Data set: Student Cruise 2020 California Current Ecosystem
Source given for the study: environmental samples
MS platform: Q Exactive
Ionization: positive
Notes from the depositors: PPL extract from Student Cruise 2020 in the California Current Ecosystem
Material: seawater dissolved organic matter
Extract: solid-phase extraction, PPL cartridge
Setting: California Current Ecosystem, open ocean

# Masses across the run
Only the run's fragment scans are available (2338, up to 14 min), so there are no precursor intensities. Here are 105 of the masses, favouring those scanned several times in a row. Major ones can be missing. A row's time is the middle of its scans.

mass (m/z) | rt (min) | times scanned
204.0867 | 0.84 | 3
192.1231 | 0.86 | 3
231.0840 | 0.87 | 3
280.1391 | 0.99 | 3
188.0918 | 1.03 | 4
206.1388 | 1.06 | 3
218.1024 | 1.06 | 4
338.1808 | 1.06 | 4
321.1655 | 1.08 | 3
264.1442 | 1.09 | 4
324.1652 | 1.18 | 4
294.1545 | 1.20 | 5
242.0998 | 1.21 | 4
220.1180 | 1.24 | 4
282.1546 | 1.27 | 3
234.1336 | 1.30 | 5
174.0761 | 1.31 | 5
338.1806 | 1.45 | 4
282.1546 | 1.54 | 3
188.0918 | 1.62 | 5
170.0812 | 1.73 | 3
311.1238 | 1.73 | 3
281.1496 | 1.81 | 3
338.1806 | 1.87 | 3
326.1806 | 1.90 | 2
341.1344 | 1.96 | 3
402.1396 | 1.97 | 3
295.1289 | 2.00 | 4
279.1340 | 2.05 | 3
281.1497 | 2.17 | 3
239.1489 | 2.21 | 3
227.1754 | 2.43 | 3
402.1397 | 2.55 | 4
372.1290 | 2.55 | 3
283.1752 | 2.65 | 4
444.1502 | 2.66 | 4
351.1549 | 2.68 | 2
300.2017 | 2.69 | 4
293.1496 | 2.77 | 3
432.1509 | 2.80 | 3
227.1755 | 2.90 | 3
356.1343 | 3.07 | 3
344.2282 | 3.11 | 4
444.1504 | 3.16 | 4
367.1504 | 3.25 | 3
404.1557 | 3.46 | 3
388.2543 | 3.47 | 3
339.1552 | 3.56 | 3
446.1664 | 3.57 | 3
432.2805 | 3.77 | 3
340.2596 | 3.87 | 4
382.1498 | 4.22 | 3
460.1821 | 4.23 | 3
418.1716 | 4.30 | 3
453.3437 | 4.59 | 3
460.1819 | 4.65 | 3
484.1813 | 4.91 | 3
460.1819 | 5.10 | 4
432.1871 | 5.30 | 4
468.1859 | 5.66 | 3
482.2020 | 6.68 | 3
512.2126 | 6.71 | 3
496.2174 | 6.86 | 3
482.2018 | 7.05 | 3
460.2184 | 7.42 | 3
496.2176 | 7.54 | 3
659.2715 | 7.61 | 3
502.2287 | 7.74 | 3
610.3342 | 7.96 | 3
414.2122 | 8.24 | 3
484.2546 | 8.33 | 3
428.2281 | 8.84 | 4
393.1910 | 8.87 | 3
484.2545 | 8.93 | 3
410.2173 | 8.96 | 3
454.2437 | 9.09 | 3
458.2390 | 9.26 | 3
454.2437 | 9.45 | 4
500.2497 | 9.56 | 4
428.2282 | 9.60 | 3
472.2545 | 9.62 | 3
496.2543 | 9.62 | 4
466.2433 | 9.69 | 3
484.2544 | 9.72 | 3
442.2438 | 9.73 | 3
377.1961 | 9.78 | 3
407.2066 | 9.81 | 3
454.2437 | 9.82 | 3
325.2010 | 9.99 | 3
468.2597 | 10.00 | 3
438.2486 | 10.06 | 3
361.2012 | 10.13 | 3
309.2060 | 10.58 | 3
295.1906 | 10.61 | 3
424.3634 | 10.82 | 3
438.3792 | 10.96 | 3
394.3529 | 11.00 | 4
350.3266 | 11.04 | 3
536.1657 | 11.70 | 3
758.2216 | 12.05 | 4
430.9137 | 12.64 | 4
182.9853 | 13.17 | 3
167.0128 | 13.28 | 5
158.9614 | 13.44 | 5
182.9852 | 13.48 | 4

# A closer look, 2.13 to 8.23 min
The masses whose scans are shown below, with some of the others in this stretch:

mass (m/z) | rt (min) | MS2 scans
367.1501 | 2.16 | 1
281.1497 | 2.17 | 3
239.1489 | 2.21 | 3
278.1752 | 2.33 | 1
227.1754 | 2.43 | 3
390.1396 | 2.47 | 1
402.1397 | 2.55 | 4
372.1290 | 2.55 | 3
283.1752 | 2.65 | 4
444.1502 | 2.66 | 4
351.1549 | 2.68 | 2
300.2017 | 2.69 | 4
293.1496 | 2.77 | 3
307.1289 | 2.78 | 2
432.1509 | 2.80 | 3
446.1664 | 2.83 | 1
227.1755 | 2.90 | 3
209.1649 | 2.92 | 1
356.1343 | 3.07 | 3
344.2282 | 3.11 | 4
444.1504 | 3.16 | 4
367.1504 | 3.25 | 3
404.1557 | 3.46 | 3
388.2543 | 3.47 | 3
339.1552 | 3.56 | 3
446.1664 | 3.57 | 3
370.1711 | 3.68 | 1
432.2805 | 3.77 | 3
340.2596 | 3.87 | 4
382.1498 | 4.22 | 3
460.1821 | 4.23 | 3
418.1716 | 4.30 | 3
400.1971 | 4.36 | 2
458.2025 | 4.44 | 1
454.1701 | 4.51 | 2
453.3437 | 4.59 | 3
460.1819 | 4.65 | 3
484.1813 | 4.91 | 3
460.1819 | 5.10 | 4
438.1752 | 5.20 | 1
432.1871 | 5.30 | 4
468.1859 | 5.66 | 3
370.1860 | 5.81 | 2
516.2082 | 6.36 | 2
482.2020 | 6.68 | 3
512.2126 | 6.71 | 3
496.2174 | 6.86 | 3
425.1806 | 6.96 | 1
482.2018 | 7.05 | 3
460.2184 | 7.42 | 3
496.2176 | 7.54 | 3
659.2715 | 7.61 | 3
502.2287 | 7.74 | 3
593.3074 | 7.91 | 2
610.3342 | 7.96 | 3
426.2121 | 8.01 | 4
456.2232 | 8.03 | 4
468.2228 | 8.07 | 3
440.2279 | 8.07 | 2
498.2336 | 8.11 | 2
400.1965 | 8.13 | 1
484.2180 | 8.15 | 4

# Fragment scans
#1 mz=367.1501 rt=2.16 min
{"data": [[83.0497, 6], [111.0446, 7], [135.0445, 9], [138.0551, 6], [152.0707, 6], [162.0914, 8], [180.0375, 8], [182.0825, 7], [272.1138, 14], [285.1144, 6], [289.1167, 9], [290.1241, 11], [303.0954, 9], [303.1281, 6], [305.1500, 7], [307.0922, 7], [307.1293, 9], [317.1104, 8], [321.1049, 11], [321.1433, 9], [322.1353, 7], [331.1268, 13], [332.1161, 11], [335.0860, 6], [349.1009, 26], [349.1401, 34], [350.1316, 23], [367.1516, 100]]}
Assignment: Tentative composition C17H23N2O7+. The call may need more than this one scan. (p = 0.68).
Structure candidates for C17H22N2O7 [M+H]+, most likely first: Tryptophan 2-C-mannoside, NC(Cc1c(C2OC(CO)C(O)C(O)C2O)[nH]c2ccccc12)C(=O)O: 0.38; O=C(O)C1Cc2c([nH]c3ccccc23)C(C(O)C(O)C(O)C(O)CO)N1: 0.06; 1-beta-D-Glucopyranosyl-L-tryptophan, NC(Cc1cn(C2OC(CO)C(O)C(O)C2O)c2ccccc12)C(=O)O: 0.04; none of these: 0.52
Annotated peaks: 83.0497: C5H7O+; 111.0446: C6H7O2+; 135.0445: C8H7O2+; 138.0551: C7H8NO2+; 152.0707: C8H10NO2+; 162.0914: C10H12NO+; 182.0825: C9H12NO3+; 272.1138: C12H18NO6+ (loss of C5H5NO); 289.1167: C12H19NO7+•; 290.1241: C12H20NO7+ (loss of C5H3N); 305.1500: C16H21N2O4+ (loss of CH2O3); 307.1293: C15H19N2O5+ (loss of C2H4O2); 349.1401: C17H21N2O6+ (loss of H2O); 367.1516: C17H23N2O7+ (precursor)

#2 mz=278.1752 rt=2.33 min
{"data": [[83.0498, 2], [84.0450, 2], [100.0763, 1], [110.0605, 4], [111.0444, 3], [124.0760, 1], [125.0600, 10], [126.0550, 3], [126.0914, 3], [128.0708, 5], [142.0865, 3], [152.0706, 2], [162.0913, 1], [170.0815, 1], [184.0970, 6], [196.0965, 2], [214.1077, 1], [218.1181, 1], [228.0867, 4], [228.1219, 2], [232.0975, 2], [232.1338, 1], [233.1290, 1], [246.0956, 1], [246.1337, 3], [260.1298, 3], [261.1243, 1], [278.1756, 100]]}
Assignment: Ion formula C16H24NO3+; adduct and structure open. (p = 0.99).
Annotated peaks: 83.0498: C5H7O+; 84.0450: C4H6NO+; 100.0763: C5H10NO+; 110.0605: C6H8NO+; 111.0444: C6H7O2+; 124.0760: C7H10NO+; 125.0600: C7H9O2+; 126.0550: C6H8NO2+; 126.0914: C7H12NO+; 128.0708: C6H10NO2+; 142.0865: C7H12NO2+; 152.0706: C8H10NO2+; 162.0913: C10H12NO+; 170.0815: C8H12NO3+; 184.0970: C9H14NO3+ (loss of C7H10); 218.1181: C13H16NO2+ (loss of C3H8O); 232.1338: C14H18NO2+ (loss of C2H6O); 278.1756: C16H24NO3+ (precursor)

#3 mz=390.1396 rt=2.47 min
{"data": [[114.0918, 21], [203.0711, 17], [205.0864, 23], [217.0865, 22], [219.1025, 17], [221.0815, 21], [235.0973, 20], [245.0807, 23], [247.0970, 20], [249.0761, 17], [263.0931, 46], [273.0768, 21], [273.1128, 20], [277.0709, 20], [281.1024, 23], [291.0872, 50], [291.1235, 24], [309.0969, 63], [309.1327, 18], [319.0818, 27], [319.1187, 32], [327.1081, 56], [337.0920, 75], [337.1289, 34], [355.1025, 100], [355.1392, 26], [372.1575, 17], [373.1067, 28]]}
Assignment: Ion formula C16H24NO10+; adduct and structure open. (p = 1.00).
Annotated peaks: 203.0711: C12H11O3+; 205.0864: C12H13O3+; 217.0865: C13H13O3+; 219.1025: C13H15O3+; 221.0815: C12H13O4+; 235.0973: C13H15O4+; 247.0970: C14H15O4+; 249.0761: C13H13O5+; 263.0931: C14H15O5+; 273.0768: C15H13O5+; 277.0709: C14H13O6+; 281.1024: C14H17O6+; 291.0872: C15H15O6+; 319.0818: C16H15O7+; 327.1081: C15H19O8+ (loss of CH5NO2); 337.0920: C16H17O8+ (loss of 2 H2O + NH3); 355.1025: C16H19O9+ (loss of H2O + NH3)

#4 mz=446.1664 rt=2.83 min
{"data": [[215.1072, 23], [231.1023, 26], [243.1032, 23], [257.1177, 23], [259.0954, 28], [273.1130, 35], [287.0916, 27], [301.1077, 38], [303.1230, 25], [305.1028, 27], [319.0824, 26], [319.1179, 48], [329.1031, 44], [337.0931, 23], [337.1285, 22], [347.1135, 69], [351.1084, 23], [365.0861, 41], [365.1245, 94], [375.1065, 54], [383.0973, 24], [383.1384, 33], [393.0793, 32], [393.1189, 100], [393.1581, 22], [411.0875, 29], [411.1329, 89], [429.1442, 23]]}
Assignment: C19H28NO11+; most likely C19H24O11 as [M+NH4]+. No structure assigned. (p = 0.97).
Annotated peaks: 215.1072: C14H15O2+; 231.1023: C14H15O3+; 243.1032: C15H15O3+; 257.1177: C16H17O3+; 273.1130: C16H17O4+; 287.0916: C16H15O5+; 301.1077: C17H17O5+; 303.1230: C17H19O5+; 305.1028: C16H17O6+; 319.0824: C16H15O7+; 319.1179: C17H19O6+; 329.1031: C18H17O6+; 337.0931: C16H17O8+; 337.1285: C17H21O7+; 347.1135: C18H19O7+; 351.1084: C17H19O8+; 365.1245: C18H21O8+; 393.1189: C19H21O9+ (loss of 2 H2O + NH3)

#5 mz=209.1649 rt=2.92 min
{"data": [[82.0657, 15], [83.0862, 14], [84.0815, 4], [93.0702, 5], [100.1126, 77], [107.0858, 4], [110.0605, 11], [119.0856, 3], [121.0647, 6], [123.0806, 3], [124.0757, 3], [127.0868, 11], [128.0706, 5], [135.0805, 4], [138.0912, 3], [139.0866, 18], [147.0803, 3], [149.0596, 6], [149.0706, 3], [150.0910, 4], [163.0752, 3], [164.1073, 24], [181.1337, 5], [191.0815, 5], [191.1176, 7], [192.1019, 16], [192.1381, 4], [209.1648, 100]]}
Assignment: Ion formula C12H21N2O+; adduct and structure open. (p = 0.96).
Annotated peaks: 82.0657: C5H8N+; 83.0862: C6H11+; 84.0815: C5H10N+; 93.0702: C7H9+; 100.1126: C6H14N+; 107.0858: C8H11+; 110.0605: C6H8NO+ (loss of C6H13N); 121.0647: C8H9O+ (loss of C4H12N2); 123.0806: C8H11O+ (loss of C4H10N2); 127.0868: C6H11N2O+ (loss of C6H10); 135.0805: C9H11O+ (loss of C3H10N2); 138.0912: C8H12NO+ (loss of C4H9N); 139.0866: C7H11N2O+ (loss of C5H10); 150.0910: C9H12NO+ (loss of C3H9N); 164.1073: C10H14NO+ (loss of C2H7N); 181.1337: C10H17N2O+ (loss of C2H4); 192.1381: C12H18NO+ (loss of NH3); 209.1648: C12H21N2O+ (precursor)

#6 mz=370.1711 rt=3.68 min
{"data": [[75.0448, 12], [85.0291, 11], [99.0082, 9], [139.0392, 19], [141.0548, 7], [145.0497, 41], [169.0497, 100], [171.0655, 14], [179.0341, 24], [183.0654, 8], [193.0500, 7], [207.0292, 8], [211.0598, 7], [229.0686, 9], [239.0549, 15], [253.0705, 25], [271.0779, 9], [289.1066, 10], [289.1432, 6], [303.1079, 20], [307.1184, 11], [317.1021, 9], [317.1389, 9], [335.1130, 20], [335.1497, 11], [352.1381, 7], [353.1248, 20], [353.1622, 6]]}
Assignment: C14H28NO10+; most likely C14H24O10 as [M+NH4]+. No structure assigned. (p = 0.90).
Annotated peaks: 75.0448: C3H7O2+; 85.0291: C4H5O2+; 99.0082: C4H3O3+; 139.0392: C7H7O3+; 141.0548: C7H9O3+; 145.0497: C6H9O4+; 169.0497: C8H9O4+; 171.0655: C8H11O4+; 179.0341: C9H7O4+; 183.0654: C9H11O4+; 193.0500: C10H9O4+; 303.1079: C13H19O8+

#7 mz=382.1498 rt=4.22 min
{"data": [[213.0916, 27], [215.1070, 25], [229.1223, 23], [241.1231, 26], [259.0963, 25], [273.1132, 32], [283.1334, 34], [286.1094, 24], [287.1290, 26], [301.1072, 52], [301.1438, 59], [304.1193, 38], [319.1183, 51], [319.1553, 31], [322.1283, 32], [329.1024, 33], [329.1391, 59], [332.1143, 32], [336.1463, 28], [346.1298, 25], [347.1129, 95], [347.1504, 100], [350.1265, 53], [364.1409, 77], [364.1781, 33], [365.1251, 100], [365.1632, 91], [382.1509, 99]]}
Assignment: Ion formula C18H24NO8+; adduct and structure open. (p = 1.00).
Annotated peaks: 213.0916: C14H13O2+; 215.1070: C14H15O2+; 229.1223: C15H17O2+; 241.1231: C16H17O2+; 273.1132: C16H17O4+; 286.1094: C16H16NO4+; 287.1290: C17H19O4+ (loss of CH5NO4); 301.1072: C17H17O5+; 304.1193: C16H18NO5+ (loss of C2H6O3); 319.1183: C17H19O6+ (loss of CH5NO2); 329.1024: C18H17O6+ (loss of 2 H2O + NH3); 332.1143: C17H18NO6+; 336.1463: C17H22NO6+ (loss of CH2O2); 346.1298: C18H20NO6+ (loss of 2 H2O); 347.1129: C18H19O7+ (loss of H2O + NH3); 364.1409: C18H22NO7+ (loss of H2O); 365.1251: C18H21O8+ (loss of NH3); 382.1509: C18H24NO8+ (precursor)

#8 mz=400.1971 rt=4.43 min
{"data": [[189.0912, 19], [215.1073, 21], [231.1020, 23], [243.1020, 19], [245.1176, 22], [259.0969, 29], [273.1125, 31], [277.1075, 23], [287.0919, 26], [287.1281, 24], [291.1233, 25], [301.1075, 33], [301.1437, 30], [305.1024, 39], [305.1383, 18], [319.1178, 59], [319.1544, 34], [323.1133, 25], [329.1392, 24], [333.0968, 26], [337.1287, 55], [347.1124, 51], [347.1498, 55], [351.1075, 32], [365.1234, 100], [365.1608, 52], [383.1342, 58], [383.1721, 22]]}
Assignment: C19H30NO8+; most likely C19H26O8 as [M+NH4]+. No structure assigned. (p = 0.95).
Annotated peaks: 189.0912: C12H13O2+; 215.1073: C14H15O2+; 273.1125: C16H17O4+; 287.0919: C16H15O5+; 287.1281: C17H19O4+; 291.1233: C16H19O5+; 301.1075: C17H17O5+; 301.1437: C18H21O4+; 305.1024: C16H17O6+; 319.1178: C17H19O6+; 319.1544: C18H23O5+; 323.1133: C16H19O7+; 329.1392: C19H21O5+; 337.1287: C17H21O7+; 347.1498: C19H23O6+ (loss of 2 H2O + NH3); 365.1608: C19H25O7+ (loss of H2O + NH3); 383.1721: C19H27O8+ (loss of NH3)

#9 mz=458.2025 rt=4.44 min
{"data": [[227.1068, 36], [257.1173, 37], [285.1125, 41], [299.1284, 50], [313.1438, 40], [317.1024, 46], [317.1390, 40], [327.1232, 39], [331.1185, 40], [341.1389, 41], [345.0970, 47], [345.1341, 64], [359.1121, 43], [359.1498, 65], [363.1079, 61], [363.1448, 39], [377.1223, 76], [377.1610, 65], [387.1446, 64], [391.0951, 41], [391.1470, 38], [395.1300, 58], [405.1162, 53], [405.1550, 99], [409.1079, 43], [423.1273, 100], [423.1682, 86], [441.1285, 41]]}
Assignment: C21H32NO10+; most likely C21H28O10 as [M+NH4]+. No structure assigned.

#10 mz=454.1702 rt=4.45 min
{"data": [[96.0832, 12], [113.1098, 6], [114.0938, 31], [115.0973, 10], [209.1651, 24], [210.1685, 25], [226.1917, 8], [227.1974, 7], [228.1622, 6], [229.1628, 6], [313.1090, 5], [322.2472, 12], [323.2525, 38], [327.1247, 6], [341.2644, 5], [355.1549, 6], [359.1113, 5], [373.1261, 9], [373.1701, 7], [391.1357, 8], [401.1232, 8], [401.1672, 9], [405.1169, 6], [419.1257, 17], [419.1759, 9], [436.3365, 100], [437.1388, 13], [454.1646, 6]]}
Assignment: Tentative composition C21H28NO10+. This ion alone may not settle the call. Some main peaks are unassigned, so the spectrum may be mixed.

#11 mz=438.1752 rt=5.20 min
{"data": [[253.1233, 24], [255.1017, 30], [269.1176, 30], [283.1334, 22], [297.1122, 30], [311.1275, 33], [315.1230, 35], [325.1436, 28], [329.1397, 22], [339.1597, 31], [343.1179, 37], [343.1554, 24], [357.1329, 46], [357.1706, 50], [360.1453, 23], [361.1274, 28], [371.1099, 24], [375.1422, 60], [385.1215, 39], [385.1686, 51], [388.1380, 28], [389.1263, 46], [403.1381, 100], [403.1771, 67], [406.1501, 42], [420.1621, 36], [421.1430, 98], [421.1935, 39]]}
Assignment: Neutral losses: CH4O to 406.1501.

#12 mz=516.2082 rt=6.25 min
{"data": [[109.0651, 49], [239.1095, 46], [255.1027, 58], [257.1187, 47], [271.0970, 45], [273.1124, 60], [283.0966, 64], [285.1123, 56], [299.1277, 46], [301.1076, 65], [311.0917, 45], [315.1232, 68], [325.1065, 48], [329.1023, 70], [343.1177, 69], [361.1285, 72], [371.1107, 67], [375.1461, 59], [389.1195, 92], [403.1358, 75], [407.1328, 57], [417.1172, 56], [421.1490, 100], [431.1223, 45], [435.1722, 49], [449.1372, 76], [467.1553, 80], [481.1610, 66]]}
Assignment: Tentative composition C23H34NO12+.

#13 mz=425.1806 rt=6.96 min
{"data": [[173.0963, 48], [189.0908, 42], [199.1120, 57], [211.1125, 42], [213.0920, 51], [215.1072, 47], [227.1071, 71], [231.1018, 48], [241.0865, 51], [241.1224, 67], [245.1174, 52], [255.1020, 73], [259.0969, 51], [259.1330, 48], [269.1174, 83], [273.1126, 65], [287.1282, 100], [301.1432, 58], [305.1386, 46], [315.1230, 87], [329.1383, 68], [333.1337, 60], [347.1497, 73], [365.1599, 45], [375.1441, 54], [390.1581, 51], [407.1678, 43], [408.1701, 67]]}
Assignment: Ion formula C21H29O9+; adduct and structure open. (p = 1.00).
Annotated peaks: 173.0963: C12H13O+; 189.0908: C12H13O2+; 199.1120: C14H15O+; 211.1125: C15H15O+; 213.0920: C14H13O2+; 215.1072: C14H15O2+; 227.1071: C15H15O2+; 231.1018: C14H15O3+; 241.1224: C16H17O2+; 245.1174: C15H17O3+; 259.0969: C15H15O4+; 259.1330: C16H19O3+; 273.1126: C16H17O4+; 287.1282: C17H19O4+; 305.1386: C17H21O5+; 315.1230: C18H19O5+; 333.1337: C18H21O6+ (loss of C3H8O3); 347.1497: C19H23O6+ (loss of C2H6O3); 365.1599: C19H25O7+ (loss of C2H4O2); 375.1441: C20H23O7+

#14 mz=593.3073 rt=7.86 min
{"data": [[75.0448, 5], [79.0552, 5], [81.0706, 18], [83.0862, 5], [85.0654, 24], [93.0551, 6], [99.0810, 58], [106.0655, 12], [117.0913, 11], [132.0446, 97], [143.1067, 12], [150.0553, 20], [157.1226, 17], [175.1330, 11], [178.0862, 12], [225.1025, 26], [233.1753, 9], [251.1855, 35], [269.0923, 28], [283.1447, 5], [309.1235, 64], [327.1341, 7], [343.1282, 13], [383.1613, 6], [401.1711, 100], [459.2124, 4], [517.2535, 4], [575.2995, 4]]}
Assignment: Tentative composition C30H45N2O10+. (p = 0.79).
Annotated peaks: 75.0448: C3H7O2+; 79.0552: C6H7+; 81.0706: C6H9+; 83.0862: C6H11+; 85.0654: C5H9O+; 93.0551: C3H9O3+; 99.0810: C6H11O+; 106.0655: C7H8N+; 117.0913: C6H13O2+; 132.0446: C8H6NO+; 143.1067: C8H15O2+; 150.0553: C8H8NO2+; 157.1226: C9H17O2+; 175.1330: C9H19O3+; 178.0862: C10H12NO2+; 225.1025: C14H13N2O+; 233.1753: C12H25O4+; 251.1855: C12H27O5+; 269.0923: C15H13N2O3+; 283.1447: C17H19N2O2+; 309.1235: C18H17N2O3+; 343.1282: C15H21NO8+•; 401.1711: C21H25N2O6+; 575.2995: C30H43N2O9+ (loss of H2O)

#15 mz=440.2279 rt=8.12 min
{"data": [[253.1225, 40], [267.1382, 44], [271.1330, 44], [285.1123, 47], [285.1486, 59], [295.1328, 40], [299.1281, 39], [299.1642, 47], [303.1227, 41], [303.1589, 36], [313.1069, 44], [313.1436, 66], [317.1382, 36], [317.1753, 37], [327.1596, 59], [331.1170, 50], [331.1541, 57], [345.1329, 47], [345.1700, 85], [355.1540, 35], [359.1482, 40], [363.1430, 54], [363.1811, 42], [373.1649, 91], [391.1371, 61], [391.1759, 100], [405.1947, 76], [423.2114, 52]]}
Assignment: C22H34NO8+; most likely C22H30O8 as [M+NH4]+. No structure assigned.

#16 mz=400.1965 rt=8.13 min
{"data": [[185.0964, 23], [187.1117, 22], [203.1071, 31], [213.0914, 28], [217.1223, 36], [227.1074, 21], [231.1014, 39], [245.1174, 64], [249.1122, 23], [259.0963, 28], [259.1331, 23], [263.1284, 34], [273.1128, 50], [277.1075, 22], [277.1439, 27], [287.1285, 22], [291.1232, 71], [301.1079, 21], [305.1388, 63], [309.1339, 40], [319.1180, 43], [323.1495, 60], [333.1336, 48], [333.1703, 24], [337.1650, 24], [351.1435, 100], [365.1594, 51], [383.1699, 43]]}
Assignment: C19H30NO8+; most likely C19H26O8 as [M+NH4]+. No structure assigned. (p = 0.98).
Annotated peaks: 185.0964: C13H13O+; 187.1117: C13H15O+; 203.1071: C13H15O2+; 213.0914: C14H13O2+; 217.1223: C14H17O2+; 249.1122: C14H17O4+; 259.1331: C16H19O3+; 263.1284: C15H19O4+; 273.1128: C16H17O4+; 277.1439: C16H21O4+; 287.1285: C17H19O4+; 291.1232: C16H19O5+; 301.1079: C17H17O5+; 305.1388: C17H21O5+; 309.1339: C16H21O6+ (loss of C3H9NO2); 319.1180: C17H19O6+; 323.1495: C17H23O6+ (loss of C2H7NO2); 333.1336: C18H21O6+; 337.1650: C18H25O6+ (loss of CH5NO2)

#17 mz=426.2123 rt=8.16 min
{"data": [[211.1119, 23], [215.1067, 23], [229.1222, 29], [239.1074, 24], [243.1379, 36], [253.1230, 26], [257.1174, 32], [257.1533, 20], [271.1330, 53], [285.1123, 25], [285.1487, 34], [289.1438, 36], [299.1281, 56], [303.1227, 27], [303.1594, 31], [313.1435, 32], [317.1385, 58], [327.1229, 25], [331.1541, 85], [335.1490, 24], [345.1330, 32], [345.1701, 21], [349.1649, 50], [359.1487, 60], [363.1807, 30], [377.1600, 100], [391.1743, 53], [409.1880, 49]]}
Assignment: C21H32NO8+; most likely C21H28O8 as [M+NH4]+. No structure assigned.

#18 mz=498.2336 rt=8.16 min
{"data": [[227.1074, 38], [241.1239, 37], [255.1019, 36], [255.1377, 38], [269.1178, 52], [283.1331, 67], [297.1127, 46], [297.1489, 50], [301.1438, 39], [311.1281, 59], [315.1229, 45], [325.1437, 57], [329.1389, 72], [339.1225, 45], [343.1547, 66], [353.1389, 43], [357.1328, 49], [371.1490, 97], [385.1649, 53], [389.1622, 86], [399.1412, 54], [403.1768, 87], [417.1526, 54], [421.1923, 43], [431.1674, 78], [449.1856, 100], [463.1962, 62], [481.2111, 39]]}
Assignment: C24H36NO10+; most likely C24H32O10 as [M+NH4]+. No structure assigned.

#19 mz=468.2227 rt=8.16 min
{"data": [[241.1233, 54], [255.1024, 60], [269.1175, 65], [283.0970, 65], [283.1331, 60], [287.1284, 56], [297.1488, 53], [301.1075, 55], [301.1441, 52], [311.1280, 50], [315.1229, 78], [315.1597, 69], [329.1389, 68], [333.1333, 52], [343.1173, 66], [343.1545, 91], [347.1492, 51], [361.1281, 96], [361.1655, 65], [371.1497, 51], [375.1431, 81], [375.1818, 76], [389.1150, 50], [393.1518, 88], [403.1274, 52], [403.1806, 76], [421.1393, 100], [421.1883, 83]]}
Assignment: Tentative composition C23H34NO9+.

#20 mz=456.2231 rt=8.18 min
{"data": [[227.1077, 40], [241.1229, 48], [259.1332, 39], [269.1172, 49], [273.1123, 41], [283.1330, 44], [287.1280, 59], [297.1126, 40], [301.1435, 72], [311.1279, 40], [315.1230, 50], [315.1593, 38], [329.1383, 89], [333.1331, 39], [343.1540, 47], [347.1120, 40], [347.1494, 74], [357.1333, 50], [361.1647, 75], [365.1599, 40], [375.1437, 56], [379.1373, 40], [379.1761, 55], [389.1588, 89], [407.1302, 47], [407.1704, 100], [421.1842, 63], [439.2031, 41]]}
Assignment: C22H34NO9+; most likely C22H30O9 as [M+NH4]+. No structure assigned.

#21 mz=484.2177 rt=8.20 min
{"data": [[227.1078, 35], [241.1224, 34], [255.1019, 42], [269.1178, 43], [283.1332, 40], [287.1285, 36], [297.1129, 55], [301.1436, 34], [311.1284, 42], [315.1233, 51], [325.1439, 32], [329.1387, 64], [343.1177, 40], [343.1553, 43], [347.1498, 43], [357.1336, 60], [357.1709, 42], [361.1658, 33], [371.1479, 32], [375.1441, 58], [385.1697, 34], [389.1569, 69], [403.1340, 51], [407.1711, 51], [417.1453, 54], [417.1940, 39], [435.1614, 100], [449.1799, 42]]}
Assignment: Ion formula C23H34NO10+; adduct and structure open.

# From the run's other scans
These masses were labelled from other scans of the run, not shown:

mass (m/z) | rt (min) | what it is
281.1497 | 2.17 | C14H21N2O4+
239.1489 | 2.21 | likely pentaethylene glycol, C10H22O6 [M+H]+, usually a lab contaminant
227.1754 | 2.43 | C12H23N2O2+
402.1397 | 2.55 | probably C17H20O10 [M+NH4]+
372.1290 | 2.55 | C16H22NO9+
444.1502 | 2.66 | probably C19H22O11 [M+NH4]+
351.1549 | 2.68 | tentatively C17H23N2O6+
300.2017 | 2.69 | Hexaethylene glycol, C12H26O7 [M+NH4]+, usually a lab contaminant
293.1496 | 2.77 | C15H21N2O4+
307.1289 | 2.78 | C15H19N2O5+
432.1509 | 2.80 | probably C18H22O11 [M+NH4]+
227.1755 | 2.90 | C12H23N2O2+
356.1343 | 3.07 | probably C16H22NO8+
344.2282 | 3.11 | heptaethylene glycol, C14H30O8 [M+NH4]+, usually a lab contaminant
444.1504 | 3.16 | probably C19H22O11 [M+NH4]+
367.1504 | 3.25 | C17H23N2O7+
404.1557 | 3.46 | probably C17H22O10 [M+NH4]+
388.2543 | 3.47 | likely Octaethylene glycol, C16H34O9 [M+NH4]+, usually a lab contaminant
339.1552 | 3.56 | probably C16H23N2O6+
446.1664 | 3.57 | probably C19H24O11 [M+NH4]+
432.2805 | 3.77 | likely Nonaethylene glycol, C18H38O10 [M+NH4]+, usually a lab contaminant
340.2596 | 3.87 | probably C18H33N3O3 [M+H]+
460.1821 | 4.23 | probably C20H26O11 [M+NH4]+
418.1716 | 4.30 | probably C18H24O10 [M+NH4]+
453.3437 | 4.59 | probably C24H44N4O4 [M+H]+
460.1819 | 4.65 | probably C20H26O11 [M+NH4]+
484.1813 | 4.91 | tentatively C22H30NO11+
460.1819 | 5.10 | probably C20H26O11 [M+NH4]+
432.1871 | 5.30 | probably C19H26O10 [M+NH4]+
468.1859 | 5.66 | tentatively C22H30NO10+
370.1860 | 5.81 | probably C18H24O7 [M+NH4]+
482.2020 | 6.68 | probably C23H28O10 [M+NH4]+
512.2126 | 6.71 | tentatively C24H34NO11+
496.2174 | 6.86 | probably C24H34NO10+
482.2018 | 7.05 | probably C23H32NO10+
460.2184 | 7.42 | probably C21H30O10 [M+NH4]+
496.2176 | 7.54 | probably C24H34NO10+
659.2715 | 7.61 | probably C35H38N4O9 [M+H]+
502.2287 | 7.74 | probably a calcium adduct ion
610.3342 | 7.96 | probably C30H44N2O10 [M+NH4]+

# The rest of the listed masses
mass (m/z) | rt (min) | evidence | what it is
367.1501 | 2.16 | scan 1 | tentatively C17H23N2O7+
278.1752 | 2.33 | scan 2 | C16H24NO3+
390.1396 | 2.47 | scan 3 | C16H24NO10+
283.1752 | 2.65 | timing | probably [M+H]+ of the molecule that gives 300.2017 (Hexaethylene glycol), usually a lab contaminant
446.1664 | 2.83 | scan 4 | probably C19H24O11 [M+NH4]+
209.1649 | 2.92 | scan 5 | C12H21N2O+
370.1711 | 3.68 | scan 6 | probably C14H24O10 [M+NH4]+
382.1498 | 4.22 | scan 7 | C18H24NO8+
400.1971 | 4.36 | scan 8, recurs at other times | probably C19H26O8 [M+NH4]+ (perhaps background, or a peak's tail)
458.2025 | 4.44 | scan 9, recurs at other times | probably C21H28O10 [M+NH4]+ (perhaps background, or a peak's tail)
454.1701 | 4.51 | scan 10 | tentatively C21H28NO10+ (the spectrum may be mixed)
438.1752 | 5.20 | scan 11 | not assigned
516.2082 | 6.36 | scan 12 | tentatively C23H34NO12+
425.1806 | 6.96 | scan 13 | C21H29O9+
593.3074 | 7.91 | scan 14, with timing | probably [M+H]+ of the molecule that gives 610.3342 (C30H44N2O10)
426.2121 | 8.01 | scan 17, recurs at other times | probably C21H28O8 [M+NH4]+ (perhaps background, or a peak's tail)
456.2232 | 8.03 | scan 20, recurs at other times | probably C22H30O9 [M+NH4]+ (perhaps background, or a peak's tail)
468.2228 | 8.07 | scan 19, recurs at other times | tentatively C23H34NO9+ (perhaps background, or a peak's tail)
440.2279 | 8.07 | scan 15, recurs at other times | probably C22H30O8 [M+NH4]+ (perhaps background, or a peak's tail)
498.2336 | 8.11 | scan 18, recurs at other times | probably C24H32O10 [M+NH4]+ (perhaps background, or a peak's tail)
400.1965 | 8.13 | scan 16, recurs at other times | probably C19H26O8 [M+NH4]+ (perhaps background, or a peak's tail)
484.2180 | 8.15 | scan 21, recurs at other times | probably C23H34NO10+ (perhaps background, or a peak's tail)

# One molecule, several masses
- At 2.69 min, 2 masses probably come from one molecule, Hexaethylene glycol (C12H26O7), usually a lab contaminant: 300.2017 [M+NH4]+ and 283.1752 [M+H]+.
- At 7.96 min, 2 masses probably come from one molecule, C30H44N2O10: 610.3342 [M+NH4]+ and 593.3074 [M+H]+.